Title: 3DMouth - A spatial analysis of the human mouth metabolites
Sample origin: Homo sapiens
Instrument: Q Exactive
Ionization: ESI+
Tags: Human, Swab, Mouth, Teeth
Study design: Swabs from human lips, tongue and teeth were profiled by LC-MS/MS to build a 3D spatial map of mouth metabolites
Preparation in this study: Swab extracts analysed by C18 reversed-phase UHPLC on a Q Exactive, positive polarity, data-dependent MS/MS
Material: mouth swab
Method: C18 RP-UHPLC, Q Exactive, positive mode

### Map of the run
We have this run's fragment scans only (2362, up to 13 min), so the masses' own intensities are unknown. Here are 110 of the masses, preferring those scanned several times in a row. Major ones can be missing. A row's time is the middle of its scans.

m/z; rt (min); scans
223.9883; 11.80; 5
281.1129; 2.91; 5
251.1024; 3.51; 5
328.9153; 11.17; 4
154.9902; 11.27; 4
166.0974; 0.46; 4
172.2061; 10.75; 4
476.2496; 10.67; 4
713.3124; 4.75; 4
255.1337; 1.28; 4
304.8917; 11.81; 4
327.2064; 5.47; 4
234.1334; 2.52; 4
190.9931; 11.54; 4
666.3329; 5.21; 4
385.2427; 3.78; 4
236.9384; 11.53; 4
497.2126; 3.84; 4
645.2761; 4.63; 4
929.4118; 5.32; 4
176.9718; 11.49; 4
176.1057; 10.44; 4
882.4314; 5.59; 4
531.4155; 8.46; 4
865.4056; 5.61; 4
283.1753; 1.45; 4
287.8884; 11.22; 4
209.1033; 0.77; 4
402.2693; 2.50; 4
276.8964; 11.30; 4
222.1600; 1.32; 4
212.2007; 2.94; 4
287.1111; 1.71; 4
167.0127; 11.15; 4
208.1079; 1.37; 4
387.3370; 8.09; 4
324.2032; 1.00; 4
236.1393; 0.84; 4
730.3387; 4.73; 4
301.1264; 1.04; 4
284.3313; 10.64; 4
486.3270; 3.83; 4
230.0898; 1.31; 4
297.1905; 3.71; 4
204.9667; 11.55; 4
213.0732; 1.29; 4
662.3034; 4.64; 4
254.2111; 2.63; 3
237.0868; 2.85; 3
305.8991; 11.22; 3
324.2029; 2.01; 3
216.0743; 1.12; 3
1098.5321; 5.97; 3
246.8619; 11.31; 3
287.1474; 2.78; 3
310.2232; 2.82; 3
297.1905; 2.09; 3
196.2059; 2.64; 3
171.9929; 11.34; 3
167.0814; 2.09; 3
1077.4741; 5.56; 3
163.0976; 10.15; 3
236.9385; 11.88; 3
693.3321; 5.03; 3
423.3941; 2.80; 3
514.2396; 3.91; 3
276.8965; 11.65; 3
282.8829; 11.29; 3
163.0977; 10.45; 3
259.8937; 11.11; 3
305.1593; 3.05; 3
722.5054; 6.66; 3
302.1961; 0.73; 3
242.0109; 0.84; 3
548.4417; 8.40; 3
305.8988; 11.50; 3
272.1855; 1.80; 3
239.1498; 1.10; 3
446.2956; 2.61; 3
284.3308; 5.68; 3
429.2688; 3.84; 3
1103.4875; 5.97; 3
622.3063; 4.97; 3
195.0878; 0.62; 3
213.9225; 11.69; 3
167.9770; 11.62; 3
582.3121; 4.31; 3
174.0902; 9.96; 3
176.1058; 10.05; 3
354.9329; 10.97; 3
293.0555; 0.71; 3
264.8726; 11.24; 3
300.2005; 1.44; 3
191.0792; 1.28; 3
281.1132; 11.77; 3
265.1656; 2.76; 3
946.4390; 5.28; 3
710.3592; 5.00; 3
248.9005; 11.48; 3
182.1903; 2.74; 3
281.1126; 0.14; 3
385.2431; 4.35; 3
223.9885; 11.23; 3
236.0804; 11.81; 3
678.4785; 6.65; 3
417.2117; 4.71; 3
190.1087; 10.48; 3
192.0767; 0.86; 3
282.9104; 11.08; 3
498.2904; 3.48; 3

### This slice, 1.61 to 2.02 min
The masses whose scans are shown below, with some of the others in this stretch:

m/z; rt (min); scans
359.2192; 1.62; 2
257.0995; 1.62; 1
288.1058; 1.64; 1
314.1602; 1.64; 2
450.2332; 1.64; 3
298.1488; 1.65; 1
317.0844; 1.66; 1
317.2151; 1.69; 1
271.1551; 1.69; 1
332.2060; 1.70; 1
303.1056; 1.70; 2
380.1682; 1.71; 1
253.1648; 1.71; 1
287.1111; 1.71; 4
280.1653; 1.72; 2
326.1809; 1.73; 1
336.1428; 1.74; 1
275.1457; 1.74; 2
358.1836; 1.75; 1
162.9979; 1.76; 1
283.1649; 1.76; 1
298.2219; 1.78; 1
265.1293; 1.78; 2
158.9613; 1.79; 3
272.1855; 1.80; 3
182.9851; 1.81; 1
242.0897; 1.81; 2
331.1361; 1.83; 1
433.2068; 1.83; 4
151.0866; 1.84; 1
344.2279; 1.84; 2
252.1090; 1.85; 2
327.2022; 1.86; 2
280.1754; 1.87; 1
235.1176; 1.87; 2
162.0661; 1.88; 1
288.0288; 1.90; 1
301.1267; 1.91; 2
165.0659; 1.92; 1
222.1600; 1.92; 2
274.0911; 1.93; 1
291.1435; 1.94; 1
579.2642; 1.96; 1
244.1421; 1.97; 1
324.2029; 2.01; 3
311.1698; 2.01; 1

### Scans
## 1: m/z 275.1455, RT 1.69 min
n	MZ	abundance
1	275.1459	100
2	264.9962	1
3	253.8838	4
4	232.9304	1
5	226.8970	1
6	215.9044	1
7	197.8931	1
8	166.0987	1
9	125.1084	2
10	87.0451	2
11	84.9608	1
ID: Ion formula C11H24NaO6+; adduct and structure open. Another ion of the same compound would help confirm this.

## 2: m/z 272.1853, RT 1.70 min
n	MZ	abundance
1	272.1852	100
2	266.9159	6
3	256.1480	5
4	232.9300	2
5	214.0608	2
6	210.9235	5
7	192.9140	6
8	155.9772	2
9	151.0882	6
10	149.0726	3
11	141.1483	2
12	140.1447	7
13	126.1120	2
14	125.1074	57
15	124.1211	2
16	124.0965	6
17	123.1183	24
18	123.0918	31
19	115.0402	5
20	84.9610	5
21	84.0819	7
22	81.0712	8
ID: Losses from the precursor: C5H8O4 to 140.1447. Fragments: 140.1447 C9H18N+, 123.1183 C9H15+, 81.0712 C6H9+. C14H26NO4+; most likely C14H25NO4 as [M+H]+. No structure assigned.

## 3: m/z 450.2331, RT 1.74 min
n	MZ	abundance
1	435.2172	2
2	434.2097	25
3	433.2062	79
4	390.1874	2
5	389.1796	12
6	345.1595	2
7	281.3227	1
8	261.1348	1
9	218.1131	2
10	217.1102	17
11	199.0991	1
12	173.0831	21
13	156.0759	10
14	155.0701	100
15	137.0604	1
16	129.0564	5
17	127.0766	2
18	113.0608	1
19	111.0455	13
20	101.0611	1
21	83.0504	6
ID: Losses from the precursor: NH3 to 433.2062. Peaks explained: 433.2062 C20H33O10+, 389.1796 C18H29O9+, 111.0455 C6H7O2+. [M+NH4]+ of C20H32O10, probably 1,4,7,14,17,20-hexaoxacyclohexacosane-8,13,21,26-tetrone, O=C1CCCCC(=O)OCCOCCOC(=O)CCCCC(=O)OCCOCCO1. Likely class: Carboxylic acids and derivatives.
Ranked candidates for C20H32O10 [M+NH4]+:
  1,4,7,14,17,20-hexaoxacyclohexacosane-8,13,21,26-tetrone, O=C1CCCCC(=O)OCCOCCOC(=O)CCCCC(=O)OCCOCCO1: 74%
  other: 26%

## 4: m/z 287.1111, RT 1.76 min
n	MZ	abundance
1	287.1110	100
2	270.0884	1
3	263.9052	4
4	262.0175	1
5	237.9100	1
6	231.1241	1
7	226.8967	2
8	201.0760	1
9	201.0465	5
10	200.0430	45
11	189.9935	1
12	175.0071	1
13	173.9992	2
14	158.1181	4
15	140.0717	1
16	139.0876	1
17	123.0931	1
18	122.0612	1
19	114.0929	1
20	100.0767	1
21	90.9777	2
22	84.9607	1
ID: C12H16N4NaO3+; most likely C12H16N4O3 as [M+Na]+. No structure assigned. Another ion of the same compound would help confirm this.

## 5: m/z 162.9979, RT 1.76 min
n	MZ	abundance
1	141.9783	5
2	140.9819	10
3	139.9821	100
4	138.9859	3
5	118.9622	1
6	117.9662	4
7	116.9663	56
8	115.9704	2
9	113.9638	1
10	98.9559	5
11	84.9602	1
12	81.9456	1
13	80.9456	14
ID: Reads as inorganic or metal-containing ion.

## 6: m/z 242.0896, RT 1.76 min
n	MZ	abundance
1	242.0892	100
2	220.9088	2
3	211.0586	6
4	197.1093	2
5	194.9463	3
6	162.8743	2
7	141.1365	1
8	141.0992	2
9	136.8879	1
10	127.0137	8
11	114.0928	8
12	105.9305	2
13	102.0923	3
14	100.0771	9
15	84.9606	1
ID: Ion formula C11H13N3NaO2+; adduct and structure open. Another ion of the same compound would help confirm this.

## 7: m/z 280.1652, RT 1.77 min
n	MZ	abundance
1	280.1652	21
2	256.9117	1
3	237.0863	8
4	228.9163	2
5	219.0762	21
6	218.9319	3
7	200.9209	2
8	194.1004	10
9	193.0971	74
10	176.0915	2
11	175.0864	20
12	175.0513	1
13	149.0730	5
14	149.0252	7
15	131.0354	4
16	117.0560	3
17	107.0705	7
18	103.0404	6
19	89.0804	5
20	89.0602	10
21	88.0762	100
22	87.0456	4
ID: Fragments: 193.0971 C10H13N2O2+, 88.0762 C4H10NO+. Ion formula probably C14H22N3O3+.

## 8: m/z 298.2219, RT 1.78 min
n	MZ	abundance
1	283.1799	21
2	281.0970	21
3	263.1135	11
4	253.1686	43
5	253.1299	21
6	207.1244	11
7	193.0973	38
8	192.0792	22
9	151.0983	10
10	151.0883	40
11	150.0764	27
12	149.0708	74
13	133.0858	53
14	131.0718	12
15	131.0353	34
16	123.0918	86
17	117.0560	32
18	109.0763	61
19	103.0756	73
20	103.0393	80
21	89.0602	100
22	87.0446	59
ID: Ion formula probably C13H32NO6+. This scan alone may not settle the call.

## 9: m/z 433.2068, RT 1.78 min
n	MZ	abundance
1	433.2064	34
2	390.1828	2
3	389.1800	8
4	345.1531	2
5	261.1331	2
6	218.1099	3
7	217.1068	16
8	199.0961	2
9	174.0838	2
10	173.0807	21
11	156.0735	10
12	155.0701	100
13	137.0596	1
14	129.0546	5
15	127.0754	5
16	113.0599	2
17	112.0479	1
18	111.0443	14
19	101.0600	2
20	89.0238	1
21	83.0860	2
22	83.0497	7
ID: [M+H]+ of C20H32O10; best candidate, uncertain: 1,4,7,14,17,20-hexaoxacyclohexacosane-8,13,21,26-tetrone, O=C1CCCCC(=O)OCCOCCOC(=O)CCCCC(=O)OCCOCCO1.
Ranked candidates for C20H32O10 [M+H]+:
  1,4,7,14,17,20-hexaoxacyclohexacosane-8,13,21,26-tetrone, O=C1CCCCC(=O)OCCOCCOC(=O)CCCCC(=O)OCCOCCO1: 67%
  other: 33%

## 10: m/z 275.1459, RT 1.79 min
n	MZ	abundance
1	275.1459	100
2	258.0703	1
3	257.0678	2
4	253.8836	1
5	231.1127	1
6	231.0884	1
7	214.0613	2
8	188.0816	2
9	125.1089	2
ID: Ion formula probably C11H24NaO6+. Another ion of the same compound would help confirm this.

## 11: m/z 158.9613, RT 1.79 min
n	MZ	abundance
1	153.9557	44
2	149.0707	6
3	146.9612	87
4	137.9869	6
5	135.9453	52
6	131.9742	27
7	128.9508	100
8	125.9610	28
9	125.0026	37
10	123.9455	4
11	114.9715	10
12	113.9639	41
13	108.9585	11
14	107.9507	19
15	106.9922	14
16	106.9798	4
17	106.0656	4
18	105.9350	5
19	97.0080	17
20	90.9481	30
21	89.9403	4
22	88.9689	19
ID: Reads as salt cluster ion.

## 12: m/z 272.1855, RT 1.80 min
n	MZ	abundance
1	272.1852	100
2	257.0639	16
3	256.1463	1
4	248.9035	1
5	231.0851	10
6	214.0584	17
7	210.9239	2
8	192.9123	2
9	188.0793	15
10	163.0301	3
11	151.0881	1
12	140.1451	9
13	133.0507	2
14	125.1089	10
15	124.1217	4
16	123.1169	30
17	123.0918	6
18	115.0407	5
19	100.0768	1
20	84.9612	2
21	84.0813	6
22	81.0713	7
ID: Losses from the precursor: C5H8O4 to 140.1451. Assigned product ions: 140.1451 C9H18N+, 133.0507 C5H9O4+, 123.1169 C9H15+, 115.0407 C5H7O3+, 84.0813 C5H10N+, 81.0713 C6H9+. C14H26NO4+; most likely C14H25NO4 as [M+H]+. No structure assigned.

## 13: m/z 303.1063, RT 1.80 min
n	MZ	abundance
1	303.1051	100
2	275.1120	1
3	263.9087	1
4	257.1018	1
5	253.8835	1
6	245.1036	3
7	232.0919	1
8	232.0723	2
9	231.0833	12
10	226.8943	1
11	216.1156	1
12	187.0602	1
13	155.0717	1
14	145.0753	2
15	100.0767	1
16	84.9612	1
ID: Ion formula probably C11H20NaO8+. Another ion of the same compound would help confirm this.

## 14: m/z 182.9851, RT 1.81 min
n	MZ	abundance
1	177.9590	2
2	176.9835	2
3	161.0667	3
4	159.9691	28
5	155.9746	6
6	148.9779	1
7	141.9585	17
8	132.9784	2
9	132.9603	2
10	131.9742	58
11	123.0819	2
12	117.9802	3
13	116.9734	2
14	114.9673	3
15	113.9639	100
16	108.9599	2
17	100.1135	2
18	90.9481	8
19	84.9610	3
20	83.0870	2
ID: Reads as inorganic or metal-containing ion.

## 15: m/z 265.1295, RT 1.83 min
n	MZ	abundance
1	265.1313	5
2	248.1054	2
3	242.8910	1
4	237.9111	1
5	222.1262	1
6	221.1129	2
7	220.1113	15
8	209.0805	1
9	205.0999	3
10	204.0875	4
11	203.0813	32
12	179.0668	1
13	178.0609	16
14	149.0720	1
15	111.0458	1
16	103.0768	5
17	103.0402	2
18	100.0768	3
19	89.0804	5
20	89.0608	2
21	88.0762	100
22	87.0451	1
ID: Appears at about the same time as scan 4, and together they fit one molecule, C12H16N4O3, as [M+Na]+ there and [M+H]+ here. That would make the ion C12H17N4O3+.
Ranked candidates for C12H16N4O3 [M+H]+:
  NC(=O)Nc1cccc(NC(=O)N2CCOCC2)c1 (in silico): 10%
  NC(=O)Nc1ccc(NC(=O)N2CCOCC2)cc1 (in silico): 3%
  other: 87%

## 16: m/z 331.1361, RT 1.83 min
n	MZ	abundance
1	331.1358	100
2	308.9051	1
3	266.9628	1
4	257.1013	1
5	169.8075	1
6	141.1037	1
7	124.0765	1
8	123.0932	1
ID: Ion formula C13H24NaO8+; adduct and structure open. Another ion of the same compound would help confirm this.

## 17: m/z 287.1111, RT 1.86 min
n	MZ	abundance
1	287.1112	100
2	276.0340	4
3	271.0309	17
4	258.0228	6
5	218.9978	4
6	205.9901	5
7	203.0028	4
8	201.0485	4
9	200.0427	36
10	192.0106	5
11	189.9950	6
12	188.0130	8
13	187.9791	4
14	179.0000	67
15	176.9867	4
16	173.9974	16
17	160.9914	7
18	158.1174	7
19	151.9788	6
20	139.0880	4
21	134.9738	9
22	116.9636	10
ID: C12H16N4NaO3+; most likely C12H16N4O3 as [M+Na]+. No structure assigned. Another ion of the same compound would help confirm this.

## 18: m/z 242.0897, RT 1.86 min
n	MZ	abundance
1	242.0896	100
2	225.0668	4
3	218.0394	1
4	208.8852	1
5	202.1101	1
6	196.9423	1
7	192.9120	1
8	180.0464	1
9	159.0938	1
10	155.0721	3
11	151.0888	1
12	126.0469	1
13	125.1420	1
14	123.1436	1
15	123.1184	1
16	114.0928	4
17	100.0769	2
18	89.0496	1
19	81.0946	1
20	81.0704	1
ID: Ion formula C11H13N3NaO2+; adduct and structure open. Another ion of the same compound would help confirm this.

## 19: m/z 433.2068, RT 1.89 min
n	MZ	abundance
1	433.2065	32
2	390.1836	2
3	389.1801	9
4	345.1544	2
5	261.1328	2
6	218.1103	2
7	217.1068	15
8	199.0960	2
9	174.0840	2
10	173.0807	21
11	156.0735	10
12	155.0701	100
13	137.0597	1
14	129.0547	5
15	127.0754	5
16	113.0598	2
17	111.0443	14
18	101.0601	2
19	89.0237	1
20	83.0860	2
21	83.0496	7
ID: Assigned product ions: 389.1801 C18H29O9+, 217.1068 C10H17O5+, 129.0547 C6H9O3+, 127.0754 C7H11O2+, 111.0443 C6H7O2+, 83.0496 C5H7O+. [M+H]+ of C20H32O10; best candidate, uncertain: 1,4,7,14,17,20-hexaoxacyclohexacosane-8,13,21,26-tetrone, O=C1CCCCC(=O)OCCOCCOC(=O)CCCCC(=O)OCCOCCO1. Likely class: Carboxylic acids and derivatives.
Ranked candidates for C20H32O10 [M+H]+:
  1,4,7,14,17,20-hexaoxacyclohexacosane-8,13,21,26-tetrone, O=C1CCCCC(=O)OCCOCCOC(=O)CCCCC(=O)OCCOCCO1: 67%
  other: 33%

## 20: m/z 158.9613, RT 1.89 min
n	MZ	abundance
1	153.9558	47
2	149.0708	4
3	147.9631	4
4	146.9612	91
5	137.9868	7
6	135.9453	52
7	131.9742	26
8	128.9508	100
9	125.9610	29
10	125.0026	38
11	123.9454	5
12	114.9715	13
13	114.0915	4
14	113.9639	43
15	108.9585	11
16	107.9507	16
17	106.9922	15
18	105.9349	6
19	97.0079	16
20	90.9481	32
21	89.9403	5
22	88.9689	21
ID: Reads as salt cluster ion.

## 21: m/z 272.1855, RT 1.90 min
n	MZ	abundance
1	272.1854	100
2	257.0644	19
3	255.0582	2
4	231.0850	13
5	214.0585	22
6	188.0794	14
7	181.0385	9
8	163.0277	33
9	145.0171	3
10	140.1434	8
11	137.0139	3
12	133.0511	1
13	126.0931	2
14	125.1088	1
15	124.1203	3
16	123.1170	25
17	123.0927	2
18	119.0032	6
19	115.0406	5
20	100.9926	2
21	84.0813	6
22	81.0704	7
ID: Losses from the precursor: C5H8O4 to 140.1434. Ion formula probably C14H26NO4+. This scan alone may not settle the call.

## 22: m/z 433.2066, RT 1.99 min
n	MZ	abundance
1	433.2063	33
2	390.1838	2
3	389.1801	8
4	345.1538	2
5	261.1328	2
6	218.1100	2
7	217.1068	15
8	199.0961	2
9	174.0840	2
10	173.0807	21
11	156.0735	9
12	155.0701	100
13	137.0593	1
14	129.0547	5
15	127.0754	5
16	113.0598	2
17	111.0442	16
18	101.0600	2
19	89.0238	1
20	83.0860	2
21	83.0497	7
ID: Peaks explained: 217.1068 C10H17O5+, 111.0442 C6H7O2+. [M+H]+ of C20H32O10; best candidate, uncertain: 1,4,7,14,17,20-hexaoxacyclohexacosane-8,13,21,26-tetrone, O=C1CCCCC(=O)OCCOCCOC(=O)CCCCC(=O)OCCOCCO1. Likely class: Carboxylic acids and derivatives.
Ranked candidates for C20H32O10 [M+H]+:
  1,4,7,14,17,20-hexaoxacyclohexacosane-8,13,21,26-tetrone, O=C1CCCCC(=O)OCCOCCOC(=O)CCCCC(=O)OCCOCCO1: 67%
  other: 33%

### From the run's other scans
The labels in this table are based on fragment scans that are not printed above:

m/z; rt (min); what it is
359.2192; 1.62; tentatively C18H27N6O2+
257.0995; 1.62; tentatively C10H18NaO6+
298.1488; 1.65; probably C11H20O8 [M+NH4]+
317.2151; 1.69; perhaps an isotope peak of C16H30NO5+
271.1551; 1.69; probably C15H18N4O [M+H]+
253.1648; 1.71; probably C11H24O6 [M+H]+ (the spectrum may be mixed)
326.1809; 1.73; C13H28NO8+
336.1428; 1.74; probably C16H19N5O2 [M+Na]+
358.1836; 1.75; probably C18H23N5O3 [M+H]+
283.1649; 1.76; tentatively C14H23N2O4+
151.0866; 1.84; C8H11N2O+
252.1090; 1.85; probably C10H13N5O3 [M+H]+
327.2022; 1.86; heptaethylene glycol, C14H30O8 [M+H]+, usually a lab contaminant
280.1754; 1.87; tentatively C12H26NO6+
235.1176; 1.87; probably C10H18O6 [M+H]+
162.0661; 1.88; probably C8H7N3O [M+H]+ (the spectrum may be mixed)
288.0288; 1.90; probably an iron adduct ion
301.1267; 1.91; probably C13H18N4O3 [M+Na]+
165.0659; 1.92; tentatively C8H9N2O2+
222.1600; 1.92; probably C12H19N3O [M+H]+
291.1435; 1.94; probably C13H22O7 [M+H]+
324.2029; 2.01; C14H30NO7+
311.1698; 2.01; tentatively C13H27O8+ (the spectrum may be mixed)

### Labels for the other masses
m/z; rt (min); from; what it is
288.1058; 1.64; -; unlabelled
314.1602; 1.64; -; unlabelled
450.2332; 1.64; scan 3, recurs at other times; likely 1,4,7,14,17,20-hexaoxacyclohexacosane-8,13,21,26-tetrone, C20H32O10 [M+NH4]+, usually a lab contaminant (perhaps background, or a peak's tail)
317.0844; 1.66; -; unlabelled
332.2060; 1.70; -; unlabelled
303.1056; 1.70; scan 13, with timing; probably [M+Na]+ of the molecule that gives 298.1488 (C11H20O8)
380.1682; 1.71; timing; probably [M+Na]+ of the molecule that gives 358.1836 (C18H23N5O3)
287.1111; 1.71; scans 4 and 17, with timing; probably [M+Na]+ of the molecule that gives 265.1293 (C12H16N4O3)
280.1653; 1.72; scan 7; tentatively C14H22N3O3+
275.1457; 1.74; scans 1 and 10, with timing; probably [M+Na]+ of the molecule that gives 253.1648 (C11H24O6)
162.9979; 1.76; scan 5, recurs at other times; probably an inorganic or metal-containing ion (perhaps background, or a peak's tail)
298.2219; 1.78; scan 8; tentatively C13H32NO6+, in a PEG-type series, so probably a contaminant
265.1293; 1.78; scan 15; probably C12H16N4O3 [M+H]+
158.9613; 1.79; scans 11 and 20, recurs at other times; probably a salt cluster ion (perhaps background, or a peak's tail)
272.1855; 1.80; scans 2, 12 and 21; probably C14H25NO4 [M+H]+
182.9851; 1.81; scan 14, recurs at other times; probably an inorganic or metal-containing ion (perhaps background, or a peak's tail)
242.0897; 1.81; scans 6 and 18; probably C11H13N3NaO2+
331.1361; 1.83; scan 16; probably C13H24NaO8+
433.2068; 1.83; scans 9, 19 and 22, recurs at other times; tentatively 1,4,7,14,17,20-hexaoxacyclohexacosane-8,13,21,26-tetrone, C20H32O10 [M+H]+, usually a lab contaminant (perhaps background, or a peak's tail)
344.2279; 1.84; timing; probably [M+NH4]+ of the molecule that gives 327.2022 (heptaethylene glycol), usually a lab contaminant
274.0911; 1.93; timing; probably [M+Na]+ of the molecule that gives 252.1090 (C10H13N5O3)
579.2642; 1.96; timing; probably [2M+Na]+ of the molecule that gives 301.1267 (C13H18N4O3)
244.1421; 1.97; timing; probably [M+Na]+ of the molecule that gives 222.1600 (C12H19N3O)

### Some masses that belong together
- At 1.65 min, 2 masses probably come from one molecule, C11H20O8: 298.1488 [M+NH4]+ and 303.1056 [M+Na]+.
- At 1.71 min, 2 masses probably come from one molecule, C11H24O6: 253.1648 [M+H]+ and 275.1457 [M+Na]+.
- At 1.75 min, 2 masses probably come from one molecule, C18H23N5O3: 358.1836 [M+H]+ and 380.1682 [M+Na]+.
- At 1.78 min, 2 masses probably come from one molecule, C12H16N4O3: 265.1293 [M+H]+ and 287.1111 [M+Na]+.
- At 1.85 min, 2 masses probably come from one molecule, C10H13N5O3: 252.1090 [M+H]+ and 274.0911 [M+Na]+.
- At 1.86 min, 2 masses probably come from one molecule, heptaethylene glycol (C14H30O8), usually a lab contaminant: 327.2022 [M+H]+ and 344.2279 [M+NH4]+.
- At 1.91 min, 2 masses probably come from one molecule, C13H18N4O3: 301.1267 [M+Na]+ and 579.2642 [2M+Na]+.
- At 1.92 min, 2 masses probably come from one molecule, C12H19N3O: 222.1600 [M+H]+ and 244.1421 [M+Na]+.